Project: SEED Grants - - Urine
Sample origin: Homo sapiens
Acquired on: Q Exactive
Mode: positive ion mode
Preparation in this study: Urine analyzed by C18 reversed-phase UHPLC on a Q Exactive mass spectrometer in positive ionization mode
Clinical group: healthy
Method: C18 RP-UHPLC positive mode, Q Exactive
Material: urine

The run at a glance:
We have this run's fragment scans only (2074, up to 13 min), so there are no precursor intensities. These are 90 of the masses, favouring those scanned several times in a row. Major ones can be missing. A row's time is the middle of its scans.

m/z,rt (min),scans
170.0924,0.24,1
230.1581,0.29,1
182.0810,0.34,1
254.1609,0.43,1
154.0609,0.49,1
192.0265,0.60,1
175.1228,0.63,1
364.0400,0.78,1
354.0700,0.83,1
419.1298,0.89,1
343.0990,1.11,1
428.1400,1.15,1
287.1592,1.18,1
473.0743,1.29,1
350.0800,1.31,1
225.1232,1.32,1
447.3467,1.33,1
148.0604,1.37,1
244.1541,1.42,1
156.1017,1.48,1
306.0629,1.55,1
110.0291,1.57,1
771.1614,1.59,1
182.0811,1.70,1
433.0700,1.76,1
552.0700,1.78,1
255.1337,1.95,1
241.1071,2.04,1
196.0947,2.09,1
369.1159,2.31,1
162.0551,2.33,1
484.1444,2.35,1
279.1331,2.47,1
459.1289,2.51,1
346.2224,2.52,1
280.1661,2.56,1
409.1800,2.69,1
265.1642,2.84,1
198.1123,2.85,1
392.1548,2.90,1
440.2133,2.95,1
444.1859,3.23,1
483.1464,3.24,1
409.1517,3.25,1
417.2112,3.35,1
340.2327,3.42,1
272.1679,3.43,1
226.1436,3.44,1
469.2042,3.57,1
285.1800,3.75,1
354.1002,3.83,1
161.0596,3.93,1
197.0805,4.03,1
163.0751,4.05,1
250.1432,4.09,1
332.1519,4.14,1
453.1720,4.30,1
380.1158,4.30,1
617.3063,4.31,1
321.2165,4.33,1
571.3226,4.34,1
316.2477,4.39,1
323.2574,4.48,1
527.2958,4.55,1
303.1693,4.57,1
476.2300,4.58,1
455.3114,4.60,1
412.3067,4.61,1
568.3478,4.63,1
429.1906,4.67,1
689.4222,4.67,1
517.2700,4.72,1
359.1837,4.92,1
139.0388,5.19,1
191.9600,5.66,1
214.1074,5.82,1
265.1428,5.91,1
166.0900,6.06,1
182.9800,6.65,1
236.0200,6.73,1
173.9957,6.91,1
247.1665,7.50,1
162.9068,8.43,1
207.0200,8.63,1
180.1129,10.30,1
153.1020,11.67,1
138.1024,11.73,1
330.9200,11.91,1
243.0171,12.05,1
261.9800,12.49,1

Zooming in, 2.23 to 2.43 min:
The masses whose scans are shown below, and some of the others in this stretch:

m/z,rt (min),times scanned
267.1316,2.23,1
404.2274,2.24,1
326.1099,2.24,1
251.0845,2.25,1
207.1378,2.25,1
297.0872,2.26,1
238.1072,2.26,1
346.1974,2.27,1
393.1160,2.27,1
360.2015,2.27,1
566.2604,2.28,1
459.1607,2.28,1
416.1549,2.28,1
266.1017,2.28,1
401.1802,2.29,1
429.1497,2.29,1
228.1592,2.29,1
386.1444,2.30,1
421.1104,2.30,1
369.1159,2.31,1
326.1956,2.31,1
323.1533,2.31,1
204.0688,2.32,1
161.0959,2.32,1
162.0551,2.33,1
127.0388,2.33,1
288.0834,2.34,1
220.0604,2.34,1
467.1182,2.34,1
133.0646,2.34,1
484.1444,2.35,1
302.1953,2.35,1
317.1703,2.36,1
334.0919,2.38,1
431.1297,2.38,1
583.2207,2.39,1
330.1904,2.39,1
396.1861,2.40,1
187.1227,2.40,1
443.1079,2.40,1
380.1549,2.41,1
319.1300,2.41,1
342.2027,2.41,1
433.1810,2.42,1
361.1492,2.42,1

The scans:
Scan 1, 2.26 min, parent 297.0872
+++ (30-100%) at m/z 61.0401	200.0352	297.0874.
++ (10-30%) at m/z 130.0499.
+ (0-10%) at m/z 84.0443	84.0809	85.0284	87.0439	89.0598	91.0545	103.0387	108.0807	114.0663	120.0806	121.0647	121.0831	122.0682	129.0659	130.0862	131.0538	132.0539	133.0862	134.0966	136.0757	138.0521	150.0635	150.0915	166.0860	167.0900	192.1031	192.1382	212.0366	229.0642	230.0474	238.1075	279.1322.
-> Ion C11H18N2NaO4S+, likely [M+Na]+ of C11H18N2O4S; structure open. Another ion of the same compound would help confirm this. Confidence 0.76.
Assigned peaks: m/z 84.0443 C4H6NO+ | m/z 84.0809 C5H10N+ | m/z 85.0284 C4H5O2+ | m/z 89.0598 C4H9O2+ | m/z 108.0807 C7H10N+ | m/z 120.0806 C8H10N+ | m/z 121.0647 C8H9O+ | m/z 130.0499 C5H8NO3+ | m/z 134.0966 C9H12N+ | m/z 136.0757 C8H10NO+ | m/z 138.0521 C5H9NNaO2+ | m/z 200.0352 C6H11NNaO3S+ (loss of C5H7NO) | m/z 297.0874 precursor

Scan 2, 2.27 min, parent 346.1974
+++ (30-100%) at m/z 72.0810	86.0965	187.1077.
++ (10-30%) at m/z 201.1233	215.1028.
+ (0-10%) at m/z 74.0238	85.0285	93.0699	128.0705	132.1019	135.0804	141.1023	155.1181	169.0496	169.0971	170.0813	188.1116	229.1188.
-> Tentatively Asp-Val-Leu, CC(C)CC(NC(=O)C(NC(=O)C(N)CC(=O)O)C(C)C)C(=O)O or a related isomer (C15H27N3O6, [M+H]+). Confidence 0.51.
Assigned peaks: m/z 72.0810 C4H10N+ | m/z 85.0285 C4H5O2+ | m/z 86.0965 C5H12N+ | m/z 132.1019 C6H14NO2+ | m/z 141.1023 C7H13N2O+ | m/z 169.0496 C8H9O4+ | m/z 169.0971 C8H13N2O2+ | m/z 170.0813 C8H12NO3+ | m/z 187.1077 C8H15N2O3+ | m/z 201.1233 C9H17N2O3+ | m/z 215.1028 C9H15N2O4+ | m/z 229.1188 C10H17N2O4+

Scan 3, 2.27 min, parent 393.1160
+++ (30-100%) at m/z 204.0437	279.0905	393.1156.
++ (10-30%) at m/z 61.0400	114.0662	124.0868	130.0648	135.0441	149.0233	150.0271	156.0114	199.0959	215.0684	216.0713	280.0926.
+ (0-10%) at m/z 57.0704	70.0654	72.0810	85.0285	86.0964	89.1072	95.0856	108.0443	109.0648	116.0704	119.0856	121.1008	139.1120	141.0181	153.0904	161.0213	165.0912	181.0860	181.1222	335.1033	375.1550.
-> Low-mass fragments fit 139.1120 C9H15O+, 130.0648 C9H8N+, 124.0868 C6H10N3+, 121.1008 C9H13+, 119.0856 C9H11+, 116.0704 C5H10NO2+, 114.0662 C4H8N3O+, 109.0648 C7H9O+, 108.0443 C6H6NO+, 95.0856 C7H11+, 89.1072 C4H13N2+, 86.0964 C5H12N+, 85.0285 C4H5O2+, 72.0810 C4H10N+, 57.0704 C4H9+.

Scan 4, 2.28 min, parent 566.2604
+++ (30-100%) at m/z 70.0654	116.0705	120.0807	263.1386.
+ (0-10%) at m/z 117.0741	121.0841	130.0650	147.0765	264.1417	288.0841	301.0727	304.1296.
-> Ion formula probably C29H36N5O7+. Confidence 0.77.
Assigned peaks: m/z 70.0654 C4H8N+ | m/z 116.0705 C5H10NO2+ | m/z 120.0807 C8H10N+ | m/z 130.0650 C9H8N+ | m/z 263.1386 C14H19N2O3+

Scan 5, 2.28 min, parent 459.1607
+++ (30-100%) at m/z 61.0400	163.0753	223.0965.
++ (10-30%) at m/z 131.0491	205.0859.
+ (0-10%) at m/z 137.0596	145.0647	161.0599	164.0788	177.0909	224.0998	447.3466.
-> Tentative formulas, best first: C19H27N2O11+, score 0.76. If right, neutral C19H26N2O11, [M+H]+. If C19H27N2O11+: fragment formulas: 223.0965 C12H15O4+, 205.0859 C12H13O3+, 163.0753 C10H11O2+, 137.0596 C8H9O2+, 131.0491 C9H7O+.

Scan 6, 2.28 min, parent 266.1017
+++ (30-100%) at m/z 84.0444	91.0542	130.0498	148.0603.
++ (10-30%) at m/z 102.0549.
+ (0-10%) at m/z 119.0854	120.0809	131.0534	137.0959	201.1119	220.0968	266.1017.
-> Neutral formula C13H15NO5 ([M+H]+); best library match N-Phenylacetylglutamic acid, SMILES O=C(O)CCC(NC(=O)Cc1ccccc1)C(=O)O. Belongs to Carboxylic acids and derivatives.
Assigned peaks: m/z 84.0444 C4H6NO+ | m/z 91.0542 C7H7+ benzyl/tropylium | m/z 102.0549 C4H8NO2+ | m/z 130.0498 C5H8NO3+ | m/z 148.0603 C5H10NO4+ from *NC(CCC(=O)O)C(=O)O | m/z 220.0968 C12H14NO3+ (loss of CH2O2) | m/z 266.1017 precursor

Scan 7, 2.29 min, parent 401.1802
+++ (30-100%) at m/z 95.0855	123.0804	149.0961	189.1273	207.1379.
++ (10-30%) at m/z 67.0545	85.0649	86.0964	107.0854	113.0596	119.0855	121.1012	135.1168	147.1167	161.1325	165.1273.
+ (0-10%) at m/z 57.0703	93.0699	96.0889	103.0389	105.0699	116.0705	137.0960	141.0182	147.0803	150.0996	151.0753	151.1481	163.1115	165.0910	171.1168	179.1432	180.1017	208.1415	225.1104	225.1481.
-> Low-mass fragments fit 171.1168 C13H15+, 165.1273 C11H17O+, 161.1325 C12H17+, 151.1481 C11H19+, 149.0961 C10H13O+, 147.1167 C11H15+, 137.0960 C9H13O+, 135.1168 C10H15+, 123.0804 C8H11O+, 121.1012 C9H13+, 119.0855 C9H11+, 116.0705 C5H10NO2+, 113.0596 C6H9O2+, 107.0854 C8H11+, 105.0699 C8H9+, 103.0389 C4H7O3+, 95.0855 C7H11+, 86.0964 C5H12N+, 85.0649 C5H9O+, 67.0545 C5H7+.

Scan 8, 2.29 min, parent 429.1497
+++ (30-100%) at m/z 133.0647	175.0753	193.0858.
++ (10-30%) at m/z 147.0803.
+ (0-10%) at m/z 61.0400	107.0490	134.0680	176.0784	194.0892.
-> Tentative formulas, best first: C18H25N2O10+, score 0.76. If right, neutral C18H24N2O10, [M+H]+. If C18H25N2O10+: fragments: 193.0858 C11H13O3+, 175.0753 C11H11O2+, 147.0803 C10H11O+, 133.0647 C9H9O+, 107.0490 C7H7O+.

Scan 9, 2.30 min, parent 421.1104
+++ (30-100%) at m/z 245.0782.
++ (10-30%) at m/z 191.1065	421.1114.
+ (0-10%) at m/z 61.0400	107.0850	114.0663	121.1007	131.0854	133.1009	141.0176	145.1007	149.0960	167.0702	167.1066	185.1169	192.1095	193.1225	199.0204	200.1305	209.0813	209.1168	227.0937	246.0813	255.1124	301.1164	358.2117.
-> Ion C18H22NaO10+, likely [M+Na]+ of C18H22O10; structure open. Confidence 0.79.
Assigned peaks: m/z 149.0960 C10H13O+ | m/z 167.0702 C9H11O3+ | m/z 167.1066 C10H15O2+ | m/z 191.1065 C12H15O2+ | m/z 193.1225 C12H17O2+ | m/z 209.0813 C11H13O4+ | m/z 209.1168 C12H17O3+ | m/z 245.0782 C12H14NaO4+ | m/z 421.1114 precursor

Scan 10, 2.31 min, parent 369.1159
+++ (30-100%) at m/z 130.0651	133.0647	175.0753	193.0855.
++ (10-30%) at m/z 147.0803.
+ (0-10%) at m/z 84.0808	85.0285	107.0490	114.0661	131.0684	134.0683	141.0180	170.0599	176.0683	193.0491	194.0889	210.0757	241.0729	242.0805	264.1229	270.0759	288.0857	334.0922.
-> Ion formula probably C17H21O9+. A better scan would help confirm this. Confidence 0.74.
Possible structures for C17H20O9 [M+H]+ (probability): 12% 5-(3'-hydroxyphenyl)-gamma-valerolactone-3'-O-glucuronide, O=C1CCC(Cc2cccc(OC3OC(C(=O)O)C(O)C(O)C3O)c2)O1 | 5% 5-(4'-hydroxyphenyl)-gamma-valerolactone 4'-glucuronide, O=C1CCC(Cc2ccc(OC3OC(C(=O)O)C(O)C(O)C3O)cc2)O1 | 83% other
Assigned peaks: m/z 85.0285 C4H5O2+ | m/z 107.0490 C7H7O+ | m/z 133.0647 C9H9O+ | m/z 147.0803 C10H11O+ | m/z 175.0753 C11H11O2+ | m/z 193.0855 C11H13O3+

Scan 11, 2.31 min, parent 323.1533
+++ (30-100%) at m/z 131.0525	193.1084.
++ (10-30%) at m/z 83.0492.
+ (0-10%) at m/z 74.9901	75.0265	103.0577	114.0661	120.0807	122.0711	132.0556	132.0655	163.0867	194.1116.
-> Tentative formulas, best first: C15H23N4O2S+, score 0.68. If right, neutral C15H22N4O2S, [M+H]+. If C15H23N4O2S+: peaks explained: 193.1084 C9H13N4O+, 131.0525 C6H11OS+, 122.0711 C6H8N3+, 120.0807 C8H10N+, 83.0492 C5H7O+, 74.9901 C2H3OS+.

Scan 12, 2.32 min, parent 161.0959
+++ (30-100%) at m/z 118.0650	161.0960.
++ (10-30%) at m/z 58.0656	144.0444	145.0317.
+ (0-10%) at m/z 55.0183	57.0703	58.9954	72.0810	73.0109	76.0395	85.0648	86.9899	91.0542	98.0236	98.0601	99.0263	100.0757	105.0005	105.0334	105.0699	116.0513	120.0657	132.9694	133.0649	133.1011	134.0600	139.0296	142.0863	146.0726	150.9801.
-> Ion formula probably C11H13O+. Much of the strong signal is not assigned to this ion.

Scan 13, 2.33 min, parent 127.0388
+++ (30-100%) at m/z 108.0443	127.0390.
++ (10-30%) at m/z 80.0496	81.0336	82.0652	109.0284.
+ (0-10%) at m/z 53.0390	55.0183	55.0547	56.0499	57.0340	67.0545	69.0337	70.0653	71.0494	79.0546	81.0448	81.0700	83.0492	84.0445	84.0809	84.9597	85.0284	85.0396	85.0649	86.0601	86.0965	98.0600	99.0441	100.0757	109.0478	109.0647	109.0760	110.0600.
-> Neutral losses: H2O to 109.0284, CO to 99.0441, CH2O2 to 81.0336. Low-mass fragments fit 109.0284 C6H5O2+, 99.0441 C5H7O2+, 81.0448 C4H5N2+, 81.0336 C5H5O+, 71.0494 C4H7O+, 67.0545 C5H7+, 57.0340 C3H5O+, 55.0547 C4H7+, 55.0183 C3H3O+, 53.0390 C4H5+.

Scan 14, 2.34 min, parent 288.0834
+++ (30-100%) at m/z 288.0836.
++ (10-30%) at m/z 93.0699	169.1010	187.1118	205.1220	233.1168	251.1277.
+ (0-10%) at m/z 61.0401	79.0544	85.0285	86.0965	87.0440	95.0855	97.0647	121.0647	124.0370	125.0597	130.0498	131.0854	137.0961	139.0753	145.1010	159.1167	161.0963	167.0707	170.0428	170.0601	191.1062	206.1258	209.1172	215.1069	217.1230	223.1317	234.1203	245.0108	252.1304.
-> Appears at about the same time as scan 6, and together they fit one molecule, C13H15NO5, as [M+H]+ there and [M+Na]+ here. The ion is then C13H15NNaO5+.
Assigned peaks: m/z 79.0544 C6H7+ | m/z 85.0285 C4H5O2+ | m/z 86.0965 C5H12N+ | m/z 87.0440 C4H7O2+ | m/z 93.0699 C7H9+ | m/z 95.0855 C7H11+ | m/z 97.0647 C6H9O+ | m/z 121.0647 C8H9O+ | m/z 124.0370 C4H7NNaO2+ | m/z 125.0597 C7H9O2+ | m/z 130.0498 C5H8NO3+ | m/z 131.0854 C10H11+ | m/z 137.0961 C9H13O+ | m/z 139.0753 C8H11O2+ | m/z 145.1010 C11H13+ | m/z 161.0963 C11H13O+ | m/z 167.0707 C9H11O3+ | m/z 170.0428 C5H9NNaO4+ | m/z 170.0601 C11H8NO+ | m/z 191.1062 C12H15O2+ (loss of CNNaO3) | m/z 288.0836 precursor

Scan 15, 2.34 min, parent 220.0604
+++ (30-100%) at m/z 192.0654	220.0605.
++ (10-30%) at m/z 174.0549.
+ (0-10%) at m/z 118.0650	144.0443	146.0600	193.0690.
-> Tentatively 4-hydroxy-8-methoxyquinoline-2-carboxylic acid, COc1cccc2c(O)cc(C(=O)O)nc12 (C11H9NO4, [M+H]+). Confidence 0.56. Likely class: Quinolines and derivatives.
Possible structures for C11H9NO4 [M+H]+ (probability): 56% 4-hydroxy-8-methoxyquinoline-2-carboxylic acid, COc1cccc2c(O)cc(C(=O)O)nc12 | 44% other
Assigned peaks: m/z 144.0443 C9H6NO+ (loss of C2H4O3) | m/z 146.0600 C9H8NO+ (loss of C2H2O3) | m/z 174.0549 C10H8NO2+ (loss of CH2O2) | m/z 192.0654 C10H10NO3+ (loss of CO) | m/z 220.0605 precursor

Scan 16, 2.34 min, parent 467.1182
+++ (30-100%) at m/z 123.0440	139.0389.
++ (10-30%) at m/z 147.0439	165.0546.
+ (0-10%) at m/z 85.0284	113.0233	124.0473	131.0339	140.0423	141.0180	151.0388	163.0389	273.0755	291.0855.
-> Tentatively Epicatechin-7-glucuronide, O=C(O)C1OC(Oc2cc(O)c3c(c2)OC(c2ccc(O)c(O)c2)C(O)C3)C(O)C(O)C1O or a related isomer (C21H22O12, [M+H]+). Confidence 0.51. Likely class: Flavonoids.
Assigned peaks: m/z 85.0284 C4H5O2+ | m/z 123.0440 C7H7O2+ | m/z 139.0389 C7H7O3+ | m/z 147.0439 C9H7O2+ | m/z 163.0389 C9H7O3+ | m/z 165.0546 C9H9O3+ | m/z 273.0755 C15H13O5+ | m/z 291.0855 C15H15O6+

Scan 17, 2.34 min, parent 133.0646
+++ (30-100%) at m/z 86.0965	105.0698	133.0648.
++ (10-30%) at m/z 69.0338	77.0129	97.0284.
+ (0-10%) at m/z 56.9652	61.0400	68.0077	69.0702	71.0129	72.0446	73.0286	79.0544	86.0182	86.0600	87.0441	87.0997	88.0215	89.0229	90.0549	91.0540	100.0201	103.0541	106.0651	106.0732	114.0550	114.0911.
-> Neutral losses: CO to 105.0698. Low-mass fragments fit 105.0698 C8H9+, 91.0540 C7H7+, 86.0965 C5H12N+, 79.0544 C6H7+, 69.0338 C4H5O+.

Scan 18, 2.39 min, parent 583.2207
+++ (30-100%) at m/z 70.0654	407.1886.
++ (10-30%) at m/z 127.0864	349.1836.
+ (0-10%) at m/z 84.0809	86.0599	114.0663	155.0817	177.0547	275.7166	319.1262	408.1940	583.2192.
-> Neutral losses: C6H8O6 to 407.1886. Low-mass fragments fit 127.0864 C6H11N2O+, 70.0654 C4H8N+.

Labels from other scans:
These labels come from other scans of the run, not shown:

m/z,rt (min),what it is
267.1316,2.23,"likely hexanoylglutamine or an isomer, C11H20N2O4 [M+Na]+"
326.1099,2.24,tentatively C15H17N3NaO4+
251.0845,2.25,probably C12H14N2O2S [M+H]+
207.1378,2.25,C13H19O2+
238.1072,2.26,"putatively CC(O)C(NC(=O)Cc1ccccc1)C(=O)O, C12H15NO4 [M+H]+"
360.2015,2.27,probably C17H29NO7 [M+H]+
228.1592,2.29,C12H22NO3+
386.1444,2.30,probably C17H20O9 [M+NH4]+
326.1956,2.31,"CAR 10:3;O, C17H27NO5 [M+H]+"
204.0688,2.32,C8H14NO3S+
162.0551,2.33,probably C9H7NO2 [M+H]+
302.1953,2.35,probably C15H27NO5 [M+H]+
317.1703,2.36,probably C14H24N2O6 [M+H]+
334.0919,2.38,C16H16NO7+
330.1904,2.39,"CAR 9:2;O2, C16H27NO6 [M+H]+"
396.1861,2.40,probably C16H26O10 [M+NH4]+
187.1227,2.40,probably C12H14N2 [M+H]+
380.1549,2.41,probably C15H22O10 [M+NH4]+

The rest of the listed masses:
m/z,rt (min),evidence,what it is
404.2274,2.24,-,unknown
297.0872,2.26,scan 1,probably C11H18N2O4S [M+Na]+
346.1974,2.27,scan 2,"tentatively Asp-Val-Leu or an isomer, C15H27N3O6 [M+H]+"
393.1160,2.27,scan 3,unknown
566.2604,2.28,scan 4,tentatively C29H36N5O7+
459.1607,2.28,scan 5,unknown
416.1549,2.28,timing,probably [M+NH4]+ of the molecule that gives 421.1104 (C18H22O10)
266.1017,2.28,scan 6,"putatively N-Phenylacetylglutamic acid, C13H15NO5 [M+H]+"
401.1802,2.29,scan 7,unknown
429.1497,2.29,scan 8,unknown
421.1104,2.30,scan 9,probably C18H22O10 [M+Na]+
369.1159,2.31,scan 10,tentatively C17H21O9+
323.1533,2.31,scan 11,unknown
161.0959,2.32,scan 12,tentatively C11H13O+ (the spectrum may be mixed)
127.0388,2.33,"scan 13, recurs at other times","unknown (perhaps background, or a peak's tail)"
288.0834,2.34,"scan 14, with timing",probably [M+Na]+ of the molecule that gives 266.1017 (putatively N-Phenylacetylglutamic acid)
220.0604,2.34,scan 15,"tentatively 4-hydroxy-8-methoxyquinoline-2-carboxylic acid, C11H9NO4 [M+H]+"
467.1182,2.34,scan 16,"tentatively Epicatechin-7-glucuronide or an isomer, C21H22O12 [M+H]+"
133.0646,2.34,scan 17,unknown
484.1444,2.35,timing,probably [M+NH4]+ of the molecule that gives 467.1182 (tentatively Epicatechin-7-glucuronide or an isomer)
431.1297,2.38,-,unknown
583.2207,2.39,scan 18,unknown
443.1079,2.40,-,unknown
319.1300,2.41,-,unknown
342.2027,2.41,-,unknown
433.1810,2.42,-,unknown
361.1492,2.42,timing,probably [M+H-H2O]+ of the molecule that gives 396.1861 (C16H26O10)

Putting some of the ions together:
- At 2.28 min, 2 masses probably come from one molecule, putatively N-Phenylacetylglutamic acid (C13H15NO5): 266.1017 [M+H]+ and 288.0834 [M+Na]+.
- At 2.30 min, 2 masses probably come from one molecule, C18H22O10: 421.1104 [M+Na]+ and 416.1549 [M+NH4]+.
- At 2.34 min, 2 masses probably come from one molecule, tentatively Epicatechin-7-glucuronide or an isomer (C21H22O12): 467.1182 [M+H]+ and 484.1444 [M+NH4]+.
- At 2.40 min, 2 masses probably come from one molecule, C16H26O10: 396.1861 [M+NH4]+ and 361.1492 [M+H-H2O]+.